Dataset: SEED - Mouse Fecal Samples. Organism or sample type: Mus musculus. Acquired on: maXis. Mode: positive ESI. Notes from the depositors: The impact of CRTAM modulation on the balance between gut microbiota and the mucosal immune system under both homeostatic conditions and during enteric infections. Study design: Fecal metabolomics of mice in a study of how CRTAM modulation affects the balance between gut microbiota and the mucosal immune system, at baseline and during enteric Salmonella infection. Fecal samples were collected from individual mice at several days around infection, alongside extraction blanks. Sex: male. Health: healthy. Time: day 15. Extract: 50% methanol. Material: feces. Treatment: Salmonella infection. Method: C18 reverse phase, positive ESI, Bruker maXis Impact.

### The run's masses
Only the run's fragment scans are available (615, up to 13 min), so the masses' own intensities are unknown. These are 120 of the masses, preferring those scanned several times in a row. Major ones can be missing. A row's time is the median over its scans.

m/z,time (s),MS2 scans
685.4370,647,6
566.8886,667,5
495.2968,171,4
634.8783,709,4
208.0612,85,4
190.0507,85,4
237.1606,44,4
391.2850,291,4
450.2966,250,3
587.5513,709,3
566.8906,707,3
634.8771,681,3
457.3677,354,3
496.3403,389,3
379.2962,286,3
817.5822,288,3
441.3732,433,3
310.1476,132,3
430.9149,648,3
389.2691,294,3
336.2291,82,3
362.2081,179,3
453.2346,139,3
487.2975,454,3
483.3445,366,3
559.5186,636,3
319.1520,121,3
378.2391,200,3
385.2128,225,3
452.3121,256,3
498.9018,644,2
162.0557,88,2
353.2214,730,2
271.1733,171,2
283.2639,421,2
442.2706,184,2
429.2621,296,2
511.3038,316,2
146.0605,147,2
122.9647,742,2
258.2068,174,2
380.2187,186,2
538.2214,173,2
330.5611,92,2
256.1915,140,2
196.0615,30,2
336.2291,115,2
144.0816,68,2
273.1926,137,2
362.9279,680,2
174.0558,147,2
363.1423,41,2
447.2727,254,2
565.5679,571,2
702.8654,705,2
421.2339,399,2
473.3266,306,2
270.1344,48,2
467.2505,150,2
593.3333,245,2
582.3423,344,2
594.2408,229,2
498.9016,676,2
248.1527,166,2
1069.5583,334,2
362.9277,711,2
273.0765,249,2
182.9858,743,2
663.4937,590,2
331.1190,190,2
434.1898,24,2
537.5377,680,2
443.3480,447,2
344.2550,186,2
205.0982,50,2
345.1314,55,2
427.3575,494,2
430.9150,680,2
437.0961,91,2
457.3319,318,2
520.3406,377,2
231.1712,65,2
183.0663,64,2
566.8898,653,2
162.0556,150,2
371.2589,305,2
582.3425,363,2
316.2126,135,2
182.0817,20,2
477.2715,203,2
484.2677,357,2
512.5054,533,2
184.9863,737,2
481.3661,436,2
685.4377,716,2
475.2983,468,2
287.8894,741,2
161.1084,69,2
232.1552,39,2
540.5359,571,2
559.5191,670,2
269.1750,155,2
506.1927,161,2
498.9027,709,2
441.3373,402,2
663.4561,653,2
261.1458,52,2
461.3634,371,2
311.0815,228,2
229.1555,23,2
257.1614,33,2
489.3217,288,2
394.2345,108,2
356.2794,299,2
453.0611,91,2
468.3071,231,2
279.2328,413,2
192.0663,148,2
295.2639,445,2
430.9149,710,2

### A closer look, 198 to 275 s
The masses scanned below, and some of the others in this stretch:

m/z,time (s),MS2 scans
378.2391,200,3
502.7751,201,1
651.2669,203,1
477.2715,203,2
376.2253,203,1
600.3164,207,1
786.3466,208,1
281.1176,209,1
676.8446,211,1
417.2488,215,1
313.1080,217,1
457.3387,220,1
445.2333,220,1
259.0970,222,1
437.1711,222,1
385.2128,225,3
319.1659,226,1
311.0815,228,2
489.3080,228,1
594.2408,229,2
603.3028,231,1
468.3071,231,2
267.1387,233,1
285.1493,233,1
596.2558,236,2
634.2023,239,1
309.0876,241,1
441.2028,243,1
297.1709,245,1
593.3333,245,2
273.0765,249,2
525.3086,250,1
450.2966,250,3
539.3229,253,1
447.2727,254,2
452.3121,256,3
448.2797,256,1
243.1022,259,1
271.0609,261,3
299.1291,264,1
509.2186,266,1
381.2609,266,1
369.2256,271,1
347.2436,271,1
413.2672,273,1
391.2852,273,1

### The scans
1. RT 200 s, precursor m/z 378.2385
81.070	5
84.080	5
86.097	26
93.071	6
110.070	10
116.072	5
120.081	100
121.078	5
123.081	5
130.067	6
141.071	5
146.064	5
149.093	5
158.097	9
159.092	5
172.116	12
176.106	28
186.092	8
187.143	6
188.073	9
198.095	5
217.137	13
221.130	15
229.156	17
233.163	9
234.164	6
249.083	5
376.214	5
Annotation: C20H32N3O4+; most likely C20H31N3O4 as [M+H]+. No structure assigned. Likely class: Polypeptides. This scan alone may not settle the call.
Peaks: 81.070 C6H9+; 84.080 C5H10N+; 86.097 C5H12N+; 93.071 C7H9+; 116.072 C5H10NO2+; 120.081 C8H10N+; 121.078 C7H9N2+; 123.081 C8H11O+; 130.067 C9H8N+; 141.071 C11H9+; 149.093 C5H13N2O3+; 158.097 C11H12N+; 159.092 C10H11N2+; 186.092 C12H12NO+ loss of C8H20N2O3; 188.073 C11H10NO2+ loss of C9H22N2O2; 221.130 C12H17N2O2+ loss of C8H15NO2; 229.156 C11H21N2O3+ loss of C9H11NO
Ranked candidates for C20H31N3O4 [M+H]+: 0.17 Val-Leu-Phe, CC(C)CC(NC(=O)C(N)C(C)C)C(=O)NC(Cc1ccccc1)C(=O)O; 0.07 Val-Ile-Phe, CCC(C)C(NC(=O)C(N)C(C)C)C(=O)NC(Cc1ccccc1)C(=O)O; 0.76 something else

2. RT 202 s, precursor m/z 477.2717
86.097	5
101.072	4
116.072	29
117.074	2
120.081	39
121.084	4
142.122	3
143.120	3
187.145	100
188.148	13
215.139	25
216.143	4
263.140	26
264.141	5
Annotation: C24H37N4O6+; most likely C24H36N4O6 as [M+H]+. No structure assigned. Likely class: Polypeptides.
Peaks: 86.097 C5H12N+; 101.072 C4H9N2O+; 116.072 C5H10NO2+; 120.081 C8H10N+; 187.145 C9H19N2O2+; 215.139 C10H19N2O3+; 263.140 C14H19N2O3+
Ranked candidates for C24H36N4O6 [M+H]+: 0.13 CCC(C)C(NC(=O)C(N)C(C)O)C(=O)NC(Cc1ccccc1)C(=O)N1CCCC1C(=O)O (in silico); 0.08 CC(C)CC(NC(=O)C(N)C(C)O)C(=O)NC(Cc1ccccc1)C(=O)N1CCCC1C(=O)O (in silico); 0.79 something else

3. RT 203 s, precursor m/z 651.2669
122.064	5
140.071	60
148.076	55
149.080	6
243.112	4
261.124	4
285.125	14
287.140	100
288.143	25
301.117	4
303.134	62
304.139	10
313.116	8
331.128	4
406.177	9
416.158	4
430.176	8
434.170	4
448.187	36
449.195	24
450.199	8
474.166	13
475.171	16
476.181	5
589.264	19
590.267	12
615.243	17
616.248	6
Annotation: C33H39N4O10+; most likely C33H38N4O10 as [M+H]+. No structure assigned.
Peaks: 140.071 C7H10NO2+; 148.076 C9H10NO+; 261.124 C14H17N2O3+; 285.125 C16H17N2O3+; 287.140 C16H19N2O3+; 303.134 C16H19N2O4+; 406.177 C23H24N3O4+; 416.158 C18H26NO10+

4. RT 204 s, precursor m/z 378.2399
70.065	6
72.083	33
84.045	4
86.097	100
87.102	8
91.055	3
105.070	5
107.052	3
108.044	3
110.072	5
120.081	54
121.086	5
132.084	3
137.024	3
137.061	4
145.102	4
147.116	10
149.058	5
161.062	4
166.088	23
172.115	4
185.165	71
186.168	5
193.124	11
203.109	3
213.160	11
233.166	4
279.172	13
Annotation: C20H32N3O4+; most likely C20H31N3O4 as [M+H]+. No structure assigned.
Peaks: 70.065 C4H8N+; 84.045 C4H6NO+; 86.097 C5H12N+; 105.070 C8H9+; 110.072 C5H8N3+; 120.081 C8H10N+; 145.102 C11H13+; 149.058 C4H9N2O4+; 166.088 C9H12NO2+; 185.165 C10H21N2O+ loss of C10H11NO3; 193.124 C12H17O2+ loss of C8H15N3O2; 213.160 C11H21N2O2+ loss of C9H11NO2; 233.166 C14H21N2O+ loss of C6H11NO3; 279.172 C15H23N2O3+ loss of C5H9NO
Ranked candidates for C20H31N3O4 [M+H]+: 0.19 Val-Leu-Phe, CC(C)CC(NC(=O)C(N)C(C)C)C(=O)NC(Cc1ccccc1)C(=O)O; 0.08 Val-Ile-Phe, CCC(C)C(NC(=O)C(N)C(C)C)C(=O)NC(Cc1ccccc1)C(=O)O; 0.73 something else

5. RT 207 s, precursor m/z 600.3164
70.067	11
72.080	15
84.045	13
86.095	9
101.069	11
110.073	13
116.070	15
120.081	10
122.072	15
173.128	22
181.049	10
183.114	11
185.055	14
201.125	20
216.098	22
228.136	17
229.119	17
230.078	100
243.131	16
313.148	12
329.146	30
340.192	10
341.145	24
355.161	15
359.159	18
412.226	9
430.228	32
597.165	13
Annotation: Small ions: 120.081 C8H10N+, 116.070 C5H10NO2+, 84.045 C4H6NO+, 72.080 C4H10N+.

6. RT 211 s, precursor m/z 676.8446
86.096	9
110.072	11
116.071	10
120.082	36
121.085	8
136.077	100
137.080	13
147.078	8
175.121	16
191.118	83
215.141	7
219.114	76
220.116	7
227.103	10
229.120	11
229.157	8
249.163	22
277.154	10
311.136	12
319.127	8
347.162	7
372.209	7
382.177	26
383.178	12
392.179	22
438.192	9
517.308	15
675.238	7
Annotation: Small ions: 120.082 C8H10N+, 116.071 C5H10NO2+, 86.096 C5H12N+. Commonly read as 120.082 (phenylalanine immonium), though other structures fit.

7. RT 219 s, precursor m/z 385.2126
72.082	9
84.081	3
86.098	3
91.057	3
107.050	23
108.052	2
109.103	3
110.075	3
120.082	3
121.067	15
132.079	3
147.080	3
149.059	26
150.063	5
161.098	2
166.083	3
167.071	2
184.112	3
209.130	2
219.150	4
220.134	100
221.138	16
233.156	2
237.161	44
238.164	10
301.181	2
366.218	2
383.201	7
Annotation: Composition C22H29N2O4+; not identified further.
Peaks: 72.082 C4H10N+; 107.050 C7H7O+; 219.150 C13H19N2O+ loss of C9H10O3; 220.134 C13H18NO2+ loss of C9H11NO2; 237.161 C13H21N2O2+ loss of C9H8O2

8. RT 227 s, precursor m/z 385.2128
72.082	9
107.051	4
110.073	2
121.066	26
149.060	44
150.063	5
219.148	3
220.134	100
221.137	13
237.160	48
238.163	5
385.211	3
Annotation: Composition C22H29N2O4+; not identified further.
Peaks: 72.082 C4H10N+; 107.051 C7H7O+; 121.066 C8H9O+; 149.060 C9H9O2+; 220.134 C13H18NO2+ loss of C9H11NO2; 237.160 C13H21N2O2+ loss of C9H8O2; 385.211 C22H29N2O4+ precursor

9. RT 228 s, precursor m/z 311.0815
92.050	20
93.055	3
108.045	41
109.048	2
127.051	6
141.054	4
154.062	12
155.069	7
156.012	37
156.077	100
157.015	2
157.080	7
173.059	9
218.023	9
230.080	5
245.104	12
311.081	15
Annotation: Likely Sulfadimethoxine, COc1cc(NS(=O)(=O)c2ccc(N)cc2)nc(OC)n1 (C12H14N4O4S, [M+H]+).
Peaks: 92.050 C6H6N+ (*c1ccc(N)cc1); 108.045 C6H6NO+; 127.051 C5H7N2O2+ loss of C7H8N2O2S; 154.062 C6H8N3O2+ (*Nc1cc(OC)nc(OC)n1); 156.012 C6H6NO2S+ (*S(=O)(=O)c1ccc(N)cc1); 156.077 C6H10N3O2+ (*Nc1cc(OC)nc(OC)n1); 218.023 C6H8N3O4S+ (*S(=O)(=O)Nc1cc(OC)nc(OC)n1); 245.104 C12H13N4O2+ loss of H2O2S; 311.081 C12H15N4O4S+ precursor
Ranked candidates for C12H14N4O4S [M+H]+: 0.79 Sulfadimethoxine, COc1cc(NS(=O)(=O)c2ccc(N)cc2)nc(OC)n1; 0.09 sulphamoprine, COc1cc(OC)nc(NS(=O)(=O)c2ccc(N)cc2)n1; 0.05 Sulfadoxine, COc1ncnc(NS(=O)(=O)c2ccc(N)cc2)c1OC; 0.07 something else

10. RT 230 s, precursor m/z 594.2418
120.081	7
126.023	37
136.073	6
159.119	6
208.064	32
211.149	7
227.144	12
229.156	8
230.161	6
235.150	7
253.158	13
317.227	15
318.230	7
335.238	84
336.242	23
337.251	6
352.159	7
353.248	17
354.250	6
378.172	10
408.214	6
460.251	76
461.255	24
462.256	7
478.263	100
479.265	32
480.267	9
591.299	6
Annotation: C26H44NO10S2+; most likely C26H43NO10S2 as [M+H]+. No structure assigned. Likely class: Steroids and steroid derivatives.
Peaks: 120.081 C8H10N+; 126.023 C2H8NO3S+; 159.119 C12H15+; 208.064 C7H14NO4S+; 211.149 C16H19+; 227.144 C16H19O+; 235.150 C18H19+; 317.227 C24H29+; 335.238 C24H31O+; 352.159 C18H26NO4S+; 353.248 C24H33O2+; 460.251 C23H40O7S+•
Ranked candidates for C26H43NO10S2 [M+H]+: 0.04 CC(CCC(=O)NCCS(=O)(=O)O)C1CCC2C3C(=O)CC4CC(OS(=O)(=O)O)CCC4(C)C3CC(O)C12C (in silico); 0.03 CC(CCC(=O)NCCS(=O)(=O)O)C1CCC2C3C(OS(=O)(=O)O)CC4CC(=O)CCC4(C)C3CC(O)C12C (in silico); 0.03 CC(CCC(=O)NCCS(=O)(=O)O)C1CCC2C3C(O)CC4CC(=O)CCC4(C)C3CC(OS(=O)(=O)O)C12C (in silico); 0.90 something else

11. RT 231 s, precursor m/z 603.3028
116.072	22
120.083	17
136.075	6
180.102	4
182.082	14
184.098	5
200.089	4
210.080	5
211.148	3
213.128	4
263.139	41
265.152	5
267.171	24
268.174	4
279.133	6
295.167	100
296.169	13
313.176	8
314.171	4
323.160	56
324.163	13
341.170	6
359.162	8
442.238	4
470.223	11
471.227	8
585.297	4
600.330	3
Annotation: C30H43N4O9+; most likely C30H42N4O9 as [M+H]+. No structure assigned.
Peaks: 116.072 C5H10NO2+; 120.083 C8H10N+; 182.082 C9H12NO3+; 184.098 C9H14NO3+; 213.128 C15H17O+; 263.139 C14H19N2O3+; 265.152 C9H21N4O5+; 267.171 C14H23N2O3+; 295.167 C15H23N2O4+; 341.170 C11H25N4O8+; 359.162 C19H23N2O5+; 471.227 C24H31N4O6+ loss of C6H12O3; 585.297 C30H41N4O8+ loss of H2O

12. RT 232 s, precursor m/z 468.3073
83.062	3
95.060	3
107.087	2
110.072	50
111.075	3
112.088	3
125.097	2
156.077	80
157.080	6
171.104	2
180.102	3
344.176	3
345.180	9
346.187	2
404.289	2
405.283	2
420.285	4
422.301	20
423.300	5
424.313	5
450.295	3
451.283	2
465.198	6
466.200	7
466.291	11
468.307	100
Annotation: C24H42N3O6+; most likely C24H41N3O6 as [M+H]+. No structure assigned.
Peaks: 110.072 C5H8N3+; 156.077 C6H10N3O2+; 420.285 C23H38N3O4+ loss of CH4O2; 422.301 C23H40N3O4+ loss of CH2O2; 468.307 C24H42N3O6+ precursor

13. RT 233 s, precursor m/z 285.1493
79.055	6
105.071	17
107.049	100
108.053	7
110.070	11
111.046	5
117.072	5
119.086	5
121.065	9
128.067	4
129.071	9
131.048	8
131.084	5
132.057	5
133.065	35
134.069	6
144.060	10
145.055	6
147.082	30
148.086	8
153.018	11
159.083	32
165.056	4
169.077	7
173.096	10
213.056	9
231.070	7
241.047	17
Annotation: [M+H-H2O]+ of C18H22O4; best candidate, uncertain: Enterodiol, OCC(Cc1cccc(O)c1)C(CO)Cc1cccc(O)c1.
Peaks: 79.055 C6H7+; 105.071 C8H9+ loss of C10H12O3; 107.049 C7H7O+ loss of C11H14O2; 119.086 C9H11+ loss of C9H10O3; 121.065 C8H9O+ loss of C10H12O2; 129.071 C10H9+ loss of C8H12O3; 133.065 C9H9O+ loss of C9H12O2; 147.082 C10H11O+ loss of C8H10O2; 165.056 C9H9O3+ loss of C9H12; 173.096 C12H13O+ loss of C6H8O2; 213.056 C13H9O3+ loss of C5H12
Ranked candidates: 0.62 Enterodiol, OCC(Cc1cccc(O)c1)C(CO)Cc1cccc(O)c1 as [M+H-H2O]+; 0.21 Oc1cccc(CC2COCC2Cc2cccc(O)c2)c1 as [M+H]+; 0.17 something else

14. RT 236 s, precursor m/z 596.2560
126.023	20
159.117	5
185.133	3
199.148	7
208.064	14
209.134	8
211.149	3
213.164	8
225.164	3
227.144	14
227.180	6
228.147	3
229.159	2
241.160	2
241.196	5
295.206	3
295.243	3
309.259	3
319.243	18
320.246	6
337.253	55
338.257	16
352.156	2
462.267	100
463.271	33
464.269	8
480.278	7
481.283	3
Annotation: [M+H]+ of C26H45NO10S2; a weak lead is 3-Sulfocholyltaurine, CC(CCC(=O)NCCS(=O)(=O)O)C1CCC2C3C(O)CC4CC(OS(=O)(=O)O)CCC4(C)C3CC(O)C12C or something close to it.
Peaks: 126.023 C2H8NO3S+; 159.117 C12H15+; 199.148 C15H19+; 208.064 C7H14NO4S+; 209.134 C16H17+; 213.164 C16H21+; 227.144 C16H19O+; 227.180 C17H23+; 241.196 C18H25+; 319.243 C24H31+; 337.253 C24H33O+
Ranked candidates for C26H45NO10S2 [M+H]+: 0.40 3-Sulfocholyltaurine, CC(CCC(=O)NCCS(=O)(=O)O)C1CCC2C3C(O)CC4CC(OS(=O)(=O)O)CCC4(C)C3CC(O)C12C; 0.13 CC(CCC(=O)NCCS(=O)(=O)O)C1CCC2C3C(OS(=O)(=O)O)CC4CC(O)CCC4(C)C3CC(O)C12C; 0.06 CC(CCC(=O)NCCS(=O)(=O)O)C1CCC2C3C(OS(=O)(=O)O)C(O)C4CC(O)CCC4(C)C3CCC12C; 0.41 something else

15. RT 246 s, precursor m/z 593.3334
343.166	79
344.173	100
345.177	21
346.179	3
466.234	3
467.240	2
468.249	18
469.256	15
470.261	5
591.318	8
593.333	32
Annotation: C33H45N4O6+; most likely C33H44N4O6 as [M+H]+. No structure assigned.
Peaks: 343.166 C19H23N2O4+; 468.249 C26H34N3O5+ loss of C7H11NO; 593.333 C33H45N4O6+ precursor
Ranked candidates for C33H44N4O6 [M+H]+: 0.12 CCC1=C(C)C(=O)NC1CC1=NC(=Cc2[nH]c(CC3NC(=O)C(CC)C3C)c(C)c2CCC(=O)O)C(CCC(=O)O)=C1C (in silico); 0.04 CCC=C(C)C(Cc1[nH]c(C=C2N=C(CC3NC(=O)C(C)=C3CC)C(C)=C2CCC(=O)O)c(CCC(=O)O)c1C)NC=O; 0.84 something else

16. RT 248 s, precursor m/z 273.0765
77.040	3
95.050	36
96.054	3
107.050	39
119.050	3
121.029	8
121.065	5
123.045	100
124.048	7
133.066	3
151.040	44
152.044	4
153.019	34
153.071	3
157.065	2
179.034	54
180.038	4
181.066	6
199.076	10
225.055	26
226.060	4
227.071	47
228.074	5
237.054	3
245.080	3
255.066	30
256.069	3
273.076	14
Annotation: [M+H]+ of C15H12O5; best candidate, uncertain: BIDD:ER0071, O=C1c2c(O)cc(O)cc2OCC1c1ccc(O)cc1. Likely class: Isoflavonoids.
Peaks: 95.050 C6H7O+ loss of C9H6O4; 107.050 C7H7O+ loss of C8H6O4; 121.029 C7H5O2+ loss of C8H8O3; 121.065 C8H9O+ loss of C7H4O4; 123.045 C7H7O2+ loss of C8H6O3; 151.040 C8H7O3+ loss of C7H6O2; 153.019 C7H5O4+ loss of C8H8O; 179.034 C9H7O4+ loss of C6H6O; 181.066 C13H9O+ loss of C2H4O4; 199.076 C13H11O2+ loss of C2H2O3; 225.055 C14H9O3+ loss of CH4O2; 227.071 C14H11O3+ loss of CH2O2; 255.066 C15H11O4+ loss of H2O; 273.076 C15H13O5+ precursor
Ranked candidates for C15H12O5 [M+H]+: 0.52 BIDD:ER0071, O=C1c2c(O)cc(O)cc2OCC1c1ccc(O)cc1; 0.18 6-Hydroxydihydrodaidzein, O=C1c2cc(O)c(O)cc2OCC1c1ccc(O)cc1; 0.05 8-Hydroxydihydrodaidzein, O=C1c2ccc(O)c(O)c2OCC1c1ccc(O)cc1; 0.04 7,8-dihydroxy-3-(4-hydroxyphenyl)-3,4-dihydrochromen-2-one, O=C1Oc2c(ccc(O)c2O)CC1c1ccc(O)cc1; 0.21 something else

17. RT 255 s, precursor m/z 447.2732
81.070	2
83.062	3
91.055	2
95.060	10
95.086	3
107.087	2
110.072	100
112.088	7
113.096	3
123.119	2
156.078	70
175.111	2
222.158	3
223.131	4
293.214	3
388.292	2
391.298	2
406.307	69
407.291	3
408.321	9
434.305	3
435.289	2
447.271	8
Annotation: Best ion formula, uncertain: C24H40NaO6+. This scan alone may not settle the call.

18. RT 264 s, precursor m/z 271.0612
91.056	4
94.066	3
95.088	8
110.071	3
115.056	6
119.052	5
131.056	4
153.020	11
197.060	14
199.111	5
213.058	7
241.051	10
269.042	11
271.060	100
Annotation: Composition C15H11O5+; not identified further.

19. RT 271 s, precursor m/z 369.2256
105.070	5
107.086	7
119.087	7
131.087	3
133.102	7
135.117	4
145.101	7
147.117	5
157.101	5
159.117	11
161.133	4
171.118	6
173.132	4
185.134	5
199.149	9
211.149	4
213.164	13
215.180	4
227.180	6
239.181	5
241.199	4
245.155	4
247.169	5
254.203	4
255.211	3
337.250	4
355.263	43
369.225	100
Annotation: Composition C18H34NaO6+; not identified further. This ion alone may not settle the call.
Peaks: 105.070 C8H9+; 107.086 C8H11+; 119.087 C9H11+; 131.087 C10H11+; 133.102 C10H13+; 135.117 C10H15+; 145.101 C11H13+; 147.117 C11H15+; 157.101 C12H13+; 159.117 C12H15+; 161.133 C12H17+; 171.118 C13H15+; 173.132 C13H17+; 185.134 C14H17+; 199.149 C15H19+; 211.149 C16H19+; 213.164 C16H21+; 245.155 C16H21O2+; 247.169 C14H24NaO2+ loss of C4H10O4; 369.225 C18H34NaO6+ precursor

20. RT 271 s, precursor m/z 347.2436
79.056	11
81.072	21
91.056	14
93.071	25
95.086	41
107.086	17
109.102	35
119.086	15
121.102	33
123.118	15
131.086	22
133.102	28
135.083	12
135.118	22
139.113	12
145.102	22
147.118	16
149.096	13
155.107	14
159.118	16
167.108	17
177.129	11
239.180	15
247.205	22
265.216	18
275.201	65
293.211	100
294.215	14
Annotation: C18H35O6+; most likely C18H34O6 as [M+H]+. No structure assigned. Likely class: Fatty Acyls.
Peaks: 93.071 C7H9+; 95.086 C7H11+; 107.086 C8H11+; 109.102 C8H13+; 119.086 C9H11+; 121.102 C9H13+; 123.118 C9H15+; 131.086 C10H11+; 133.102 C10H13+; 135.118 C10H15+; 139.113 C9H15O+; 145.102 C11H13+; 147.118 C11H15+; 149.096 C10H13O+; 155.107 C9H15O2+ loss of C9H20O4; 159.118 C12H15+; 167.108 C10H15O2+; 177.129 C12H17O+; 247.205 C17H27O+; 275.201 C18H27O2+; 293.211 C18H29O3+ loss of 3 H2O

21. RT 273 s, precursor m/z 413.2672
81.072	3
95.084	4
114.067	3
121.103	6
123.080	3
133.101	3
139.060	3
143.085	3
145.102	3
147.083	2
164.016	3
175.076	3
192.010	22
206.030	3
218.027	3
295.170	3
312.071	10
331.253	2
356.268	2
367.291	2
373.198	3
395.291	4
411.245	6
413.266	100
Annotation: Composition C24H38NaO4+; not identified further. This scan alone may not settle the call.

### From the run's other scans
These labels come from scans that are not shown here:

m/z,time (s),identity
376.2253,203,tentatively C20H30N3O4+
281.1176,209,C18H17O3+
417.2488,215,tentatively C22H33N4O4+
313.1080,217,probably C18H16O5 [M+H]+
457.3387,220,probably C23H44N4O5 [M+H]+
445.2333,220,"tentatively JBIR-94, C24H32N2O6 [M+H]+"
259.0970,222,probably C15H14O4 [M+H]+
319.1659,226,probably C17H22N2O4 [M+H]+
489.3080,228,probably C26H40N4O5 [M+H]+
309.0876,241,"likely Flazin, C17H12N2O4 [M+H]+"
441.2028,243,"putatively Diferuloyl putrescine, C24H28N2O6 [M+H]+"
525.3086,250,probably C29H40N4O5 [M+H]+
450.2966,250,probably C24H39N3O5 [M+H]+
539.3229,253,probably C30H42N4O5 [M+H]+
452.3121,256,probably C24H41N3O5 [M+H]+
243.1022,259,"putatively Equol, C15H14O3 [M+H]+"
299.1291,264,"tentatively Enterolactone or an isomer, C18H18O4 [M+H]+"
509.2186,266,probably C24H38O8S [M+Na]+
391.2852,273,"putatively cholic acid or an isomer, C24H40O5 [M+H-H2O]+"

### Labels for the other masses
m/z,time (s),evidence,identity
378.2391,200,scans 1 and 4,probably C20H31N3O4 [M+H]+
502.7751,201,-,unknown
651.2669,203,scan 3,probably C33H38N4O10 [M+H]+
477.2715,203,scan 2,probably C24H36N4O6 [M+H]+
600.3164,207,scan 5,unknown
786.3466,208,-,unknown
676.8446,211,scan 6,unknown
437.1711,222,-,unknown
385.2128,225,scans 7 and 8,C22H29N2O4+
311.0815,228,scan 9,"likely Sulfadimethoxine, C12H14N4O4S [M+H]+, often an added standard"
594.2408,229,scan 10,probably C26H43NO10S2 [M+H]+
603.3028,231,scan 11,probably C30H42N4O9 [M+H]+
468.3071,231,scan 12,probably C24H41N3O6 [M+H]+
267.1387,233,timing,probably [M+H-2H2O]+ of the molecule that gives 285.1493 (tentatively Enterodiol)
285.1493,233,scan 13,"tentatively Enterodiol, C18H22O4 [M+H-H2O]+"
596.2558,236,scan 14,"tentatively 3-Sulfocholyltaurine or an isomer, C26H45NO10S2 [M+H]+"
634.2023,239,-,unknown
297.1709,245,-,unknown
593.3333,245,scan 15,probably C33H44N4O6 [M+H]+
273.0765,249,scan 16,"tentatively BIDD:ER0071, C15H12O5 [M+H]+"
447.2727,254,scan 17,tentatively C24H40NaO6+
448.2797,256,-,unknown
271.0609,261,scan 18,probably C15H11O5+
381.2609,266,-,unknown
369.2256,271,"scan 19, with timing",probably [M+Na]+ of the molecule that gives 347.2436 (C18H34O6)
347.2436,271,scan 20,probably C18H34O6 [M+H]+
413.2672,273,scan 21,probably C24H38NaO4+

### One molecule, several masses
- At 233 s, 2 masses probably come from one molecule, tentatively Enterodiol (C18H22O4): 285.1493 [M+H-H2O]+ and 267.1387 [M+H-2H2O]+.
- At 271 s, 2 masses probably come from one molecule, C18H34O6: 347.2436 [M+H]+ and 369.2256 [M+Na]+.